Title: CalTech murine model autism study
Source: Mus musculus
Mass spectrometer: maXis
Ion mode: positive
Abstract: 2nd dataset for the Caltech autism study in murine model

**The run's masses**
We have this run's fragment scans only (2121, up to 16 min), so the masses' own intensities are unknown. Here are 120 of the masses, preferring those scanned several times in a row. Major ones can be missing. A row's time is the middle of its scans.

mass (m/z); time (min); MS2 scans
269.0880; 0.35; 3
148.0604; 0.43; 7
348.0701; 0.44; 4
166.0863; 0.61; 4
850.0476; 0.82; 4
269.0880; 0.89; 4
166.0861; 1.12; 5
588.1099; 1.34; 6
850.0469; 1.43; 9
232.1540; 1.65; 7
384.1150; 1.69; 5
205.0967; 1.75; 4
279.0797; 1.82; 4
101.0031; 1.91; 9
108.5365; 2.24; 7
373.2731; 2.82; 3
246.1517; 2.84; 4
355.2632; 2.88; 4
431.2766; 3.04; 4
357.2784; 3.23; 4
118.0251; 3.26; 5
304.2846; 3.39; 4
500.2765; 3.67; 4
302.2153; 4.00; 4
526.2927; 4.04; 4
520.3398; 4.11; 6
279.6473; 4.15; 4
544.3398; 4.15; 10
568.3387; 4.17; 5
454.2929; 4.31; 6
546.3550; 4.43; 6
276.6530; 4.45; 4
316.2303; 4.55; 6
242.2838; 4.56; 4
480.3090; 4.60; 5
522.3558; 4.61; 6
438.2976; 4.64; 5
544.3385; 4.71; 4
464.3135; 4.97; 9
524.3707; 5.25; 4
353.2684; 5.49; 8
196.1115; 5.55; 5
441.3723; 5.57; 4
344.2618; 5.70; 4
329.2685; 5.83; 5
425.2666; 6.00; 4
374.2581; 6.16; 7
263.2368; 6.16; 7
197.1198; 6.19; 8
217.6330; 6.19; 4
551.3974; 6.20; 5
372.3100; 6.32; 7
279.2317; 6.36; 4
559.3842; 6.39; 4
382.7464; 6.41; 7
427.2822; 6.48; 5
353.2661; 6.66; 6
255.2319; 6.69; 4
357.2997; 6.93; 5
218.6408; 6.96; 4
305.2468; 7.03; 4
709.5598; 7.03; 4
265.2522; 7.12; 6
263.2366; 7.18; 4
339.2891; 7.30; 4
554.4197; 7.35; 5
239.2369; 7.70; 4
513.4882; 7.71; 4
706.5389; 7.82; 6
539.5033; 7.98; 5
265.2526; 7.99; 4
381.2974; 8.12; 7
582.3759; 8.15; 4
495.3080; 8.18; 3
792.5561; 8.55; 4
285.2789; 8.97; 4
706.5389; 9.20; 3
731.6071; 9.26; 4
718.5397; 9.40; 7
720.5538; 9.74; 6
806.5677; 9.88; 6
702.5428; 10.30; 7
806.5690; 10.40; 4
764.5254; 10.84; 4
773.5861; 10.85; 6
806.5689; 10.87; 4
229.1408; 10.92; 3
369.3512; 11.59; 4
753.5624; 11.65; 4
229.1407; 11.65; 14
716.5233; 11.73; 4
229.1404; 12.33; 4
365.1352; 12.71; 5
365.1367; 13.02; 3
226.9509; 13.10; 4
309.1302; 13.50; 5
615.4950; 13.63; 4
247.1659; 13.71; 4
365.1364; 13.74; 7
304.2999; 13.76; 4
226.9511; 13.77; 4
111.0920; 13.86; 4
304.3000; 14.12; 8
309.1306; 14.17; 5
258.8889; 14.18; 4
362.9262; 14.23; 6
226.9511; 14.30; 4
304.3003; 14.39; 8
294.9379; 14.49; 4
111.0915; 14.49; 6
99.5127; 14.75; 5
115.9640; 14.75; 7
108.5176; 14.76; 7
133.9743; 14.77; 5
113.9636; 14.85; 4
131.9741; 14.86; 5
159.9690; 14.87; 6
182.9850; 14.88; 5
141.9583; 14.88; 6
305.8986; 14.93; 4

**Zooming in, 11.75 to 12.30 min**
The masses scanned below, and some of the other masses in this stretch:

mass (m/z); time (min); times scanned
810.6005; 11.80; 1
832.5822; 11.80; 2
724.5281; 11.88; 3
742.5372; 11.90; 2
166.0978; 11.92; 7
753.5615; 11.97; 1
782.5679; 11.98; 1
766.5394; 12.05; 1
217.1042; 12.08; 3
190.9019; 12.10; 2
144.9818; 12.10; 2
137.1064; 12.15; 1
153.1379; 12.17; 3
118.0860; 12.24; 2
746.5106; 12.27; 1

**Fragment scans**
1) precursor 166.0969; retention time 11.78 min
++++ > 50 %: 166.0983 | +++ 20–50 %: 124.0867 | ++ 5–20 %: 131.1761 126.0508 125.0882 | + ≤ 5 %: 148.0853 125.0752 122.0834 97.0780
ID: C8H12N3O+; most likely C8H11N3O as [M+H]+. No structure assigned. A better scan would help confirm this.
Peaks: 166.0983 precursor; 124.0867 C6H10N3+ (C2H2O lost)

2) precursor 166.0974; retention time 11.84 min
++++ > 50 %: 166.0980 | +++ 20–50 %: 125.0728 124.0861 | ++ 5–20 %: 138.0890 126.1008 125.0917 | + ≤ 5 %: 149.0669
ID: Best ion formula, uncertain: C8H12N3O+. A better scan would help confirm this.

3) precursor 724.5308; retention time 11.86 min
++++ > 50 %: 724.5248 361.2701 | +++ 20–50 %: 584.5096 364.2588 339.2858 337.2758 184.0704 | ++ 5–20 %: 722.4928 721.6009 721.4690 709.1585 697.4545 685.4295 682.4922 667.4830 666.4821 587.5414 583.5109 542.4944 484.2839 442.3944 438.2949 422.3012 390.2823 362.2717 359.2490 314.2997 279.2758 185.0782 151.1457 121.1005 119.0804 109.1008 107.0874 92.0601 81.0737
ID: Best ion formula, uncertain: C41H75NO7P+.

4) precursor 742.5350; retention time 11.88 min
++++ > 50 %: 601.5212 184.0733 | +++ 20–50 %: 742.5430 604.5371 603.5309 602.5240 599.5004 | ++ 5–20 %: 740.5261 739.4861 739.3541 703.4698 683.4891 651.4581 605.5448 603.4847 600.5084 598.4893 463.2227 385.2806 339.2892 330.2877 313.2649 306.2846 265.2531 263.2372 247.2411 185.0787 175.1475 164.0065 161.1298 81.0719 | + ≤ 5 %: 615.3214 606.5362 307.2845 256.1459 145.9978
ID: The ion is C41H77NO8P+.
Peaks: 742.5430 precursor; 601.5212 C39H69O4+; 600.5084 C35H71NO4P+; 599.5004 C39H67O4+; 339.2892 C21H39O3+; 265.2531 C18H33O+; 263.2372 C18H31O+; 247.2411 C18H31+; 184.0733 C5H15NO4P+; 175.1475 C13H19+

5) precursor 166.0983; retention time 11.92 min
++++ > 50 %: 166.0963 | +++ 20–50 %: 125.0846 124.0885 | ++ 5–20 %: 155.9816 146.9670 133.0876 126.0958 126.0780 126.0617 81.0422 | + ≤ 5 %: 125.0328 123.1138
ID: Best ion formula, uncertain: C8H12N3O+. A better scan would help confirm this.

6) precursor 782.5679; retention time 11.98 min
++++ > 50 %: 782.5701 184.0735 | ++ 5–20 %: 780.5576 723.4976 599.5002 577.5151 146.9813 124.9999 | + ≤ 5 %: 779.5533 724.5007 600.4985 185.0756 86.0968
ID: The ion is C42H82NNaO8P+.
Peaks: 782.5701 precursor; 723.4976 C39H73NaO8P+ (C3H9N lost); 600.4985 C36H67NNaO4+; 146.9813 C2H5NaO4P+

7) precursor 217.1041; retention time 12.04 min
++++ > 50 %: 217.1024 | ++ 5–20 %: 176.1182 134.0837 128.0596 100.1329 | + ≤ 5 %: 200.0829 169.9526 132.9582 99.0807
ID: Likely inorganic or metal-containing ion. A better scan would help confirm this.

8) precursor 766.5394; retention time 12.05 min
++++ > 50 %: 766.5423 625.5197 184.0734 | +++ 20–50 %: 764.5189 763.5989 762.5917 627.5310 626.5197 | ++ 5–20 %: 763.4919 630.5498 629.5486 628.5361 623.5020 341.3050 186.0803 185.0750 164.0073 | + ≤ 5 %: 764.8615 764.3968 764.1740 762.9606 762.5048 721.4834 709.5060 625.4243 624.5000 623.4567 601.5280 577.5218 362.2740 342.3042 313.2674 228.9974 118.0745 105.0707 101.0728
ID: The ion is C43H77NO8P+.
Peaks: 766.5423 precursor; 721.4834 C41H70O8P+ (C2H7N lost); 629.5486 C41H73O4+; 625.5197 C41H69O4+; 625.4243 C35H62O7P+; 341.3050 C21H41O3+; 184.0734 C5H15NO4P+; 105.0707 C8H9+

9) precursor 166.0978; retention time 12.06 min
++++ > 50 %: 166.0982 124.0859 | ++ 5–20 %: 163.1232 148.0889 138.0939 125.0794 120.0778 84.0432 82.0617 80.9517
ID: C8H12N3O+; most likely C8H11N3O as [M+H]+. No structure assigned. A better scan would help confirm this.
Peaks: 166.0982 precursor; 124.0859 C6H10N3+ (C2H2O lost); 84.0432 C4H6NO+ (C4H6N2 lost)
Ranked candidates for C8H11N3O [M+H]+: N-(2,5-dimethylpyrimidin-4-yl)acetamide, CC(=O)Nc1nc(C)ncc1C (in silico) (0.06); N-(2,6-dimethylpyrimidin-4-yl)acetamide, CC(=O)Nc1cc(C)nc(C)n1 (in silico) (0.04); N-(4,6-dimethylpyrimidin-2-yl)acetamide, CC(=O)Nc1nc(C)cc(C)n1 (0.04); other (0.86)

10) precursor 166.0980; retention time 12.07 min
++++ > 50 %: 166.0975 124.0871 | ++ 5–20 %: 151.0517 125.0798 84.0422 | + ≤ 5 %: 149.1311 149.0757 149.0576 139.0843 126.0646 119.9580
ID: C8H12N3O+; most likely C8H11N3O as [M+H]+. No structure assigned. A better scan would help confirm this.
Peaks: 166.0975 precursor; 124.0871 C6H10N3+ (C2H2O lost)
Ranked candidates for C8H11N3O [M+H]+: N-(2,5-dimethylpyrimidin-4-yl)acetamide, CC(=O)Nc1nc(C)ncc1C (in silico) (0.06); N-(2,6-dimethylpyrimidin-4-yl)acetamide, CC(=O)Nc1cc(C)nc(C)n1 (in silico) (0.05); N-(4,6-dimethylpyrimidin-2-yl)acetamide, CC(=O)Nc1nc(C)cc(C)n1 (0.05); other (0.84)

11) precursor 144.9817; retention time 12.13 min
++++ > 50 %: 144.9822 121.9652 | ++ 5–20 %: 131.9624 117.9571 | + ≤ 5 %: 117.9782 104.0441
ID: Likely inorganic or metal-containing ion.

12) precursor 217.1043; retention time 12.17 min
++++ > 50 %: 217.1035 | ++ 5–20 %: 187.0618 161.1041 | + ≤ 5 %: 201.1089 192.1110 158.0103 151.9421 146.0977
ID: Likely inorganic or metal-containing ion. A better scan would help confirm this.

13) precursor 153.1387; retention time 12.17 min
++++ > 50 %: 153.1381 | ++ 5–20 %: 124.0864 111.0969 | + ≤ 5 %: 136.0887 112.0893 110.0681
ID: Best ion formula, uncertain: C9H17N2+. A better scan would help confirm this.

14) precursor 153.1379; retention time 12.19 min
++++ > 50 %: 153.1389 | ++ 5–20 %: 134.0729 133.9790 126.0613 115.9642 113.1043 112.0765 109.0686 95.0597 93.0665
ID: Best ion formula, uncertain: C9H17N2+. A better scan would help confirm this.

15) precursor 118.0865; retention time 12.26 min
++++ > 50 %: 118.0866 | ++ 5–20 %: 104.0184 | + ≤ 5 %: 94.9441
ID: Best ion formula, uncertain: C5H12NO2+.

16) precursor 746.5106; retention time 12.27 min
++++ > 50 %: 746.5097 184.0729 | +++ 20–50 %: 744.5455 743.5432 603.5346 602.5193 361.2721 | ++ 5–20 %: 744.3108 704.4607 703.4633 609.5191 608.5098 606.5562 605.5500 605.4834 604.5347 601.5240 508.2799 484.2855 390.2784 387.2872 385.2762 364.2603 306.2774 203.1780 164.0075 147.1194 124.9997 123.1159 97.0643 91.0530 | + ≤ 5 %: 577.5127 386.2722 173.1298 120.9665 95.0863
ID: Best ion formula, uncertain: C41H74NNaO7P+.
Peaks: 746.5097 precursor; 704.4607 C38H68NNaO7P+ (C3H6 lost); 703.4633 C39H69NaO7P+ (C2H5N lost); 609.5191 C39H70NaO3+; 606.5562 C40H73NNaO+; 601.5240 C39H69O4+; 484.2855 C25H43NO6P+; 164.0075 C2H8NNaO4P+; 123.1159 C9H15+; 97.0643 C6H9O+; 95.0863 C7H11+

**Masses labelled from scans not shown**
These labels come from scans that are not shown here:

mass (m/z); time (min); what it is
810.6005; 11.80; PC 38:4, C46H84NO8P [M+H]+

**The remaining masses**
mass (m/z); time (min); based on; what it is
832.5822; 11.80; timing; probably [M+Na]+ of the molecule that gives 810.6005 (PC 38:4)
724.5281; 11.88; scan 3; tentatively C41H75NO7P+
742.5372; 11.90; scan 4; C41H77NO8P+
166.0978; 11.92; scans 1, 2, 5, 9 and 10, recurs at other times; probably C8H11N3O [M+H]+ (perhaps background, or a peak's tail)
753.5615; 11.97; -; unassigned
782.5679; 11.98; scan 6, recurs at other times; C42H82NNaO8P+ (perhaps background, or a peak's tail)
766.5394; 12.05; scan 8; C43H77NO8P+
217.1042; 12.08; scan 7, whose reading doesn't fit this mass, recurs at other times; unassigned (perhaps background, or a peak's tail)
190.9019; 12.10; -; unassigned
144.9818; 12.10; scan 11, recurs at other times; probably an inorganic or metal-containing ion (perhaps background, or a peak's tail)
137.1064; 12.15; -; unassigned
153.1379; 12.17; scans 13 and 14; tentatively C9H17N2+
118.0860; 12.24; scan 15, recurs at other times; tentatively C5H12NO2+ (perhaps background, or a peak's tail)
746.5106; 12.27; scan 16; tentatively C41H74NNaO7P+

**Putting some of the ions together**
- At 11.80 min, 2 masses probably come from one molecule, PC 38:4 (C46H84NO8P): 810.6005 [M+H]+ and 832.5822 [M+Na]+.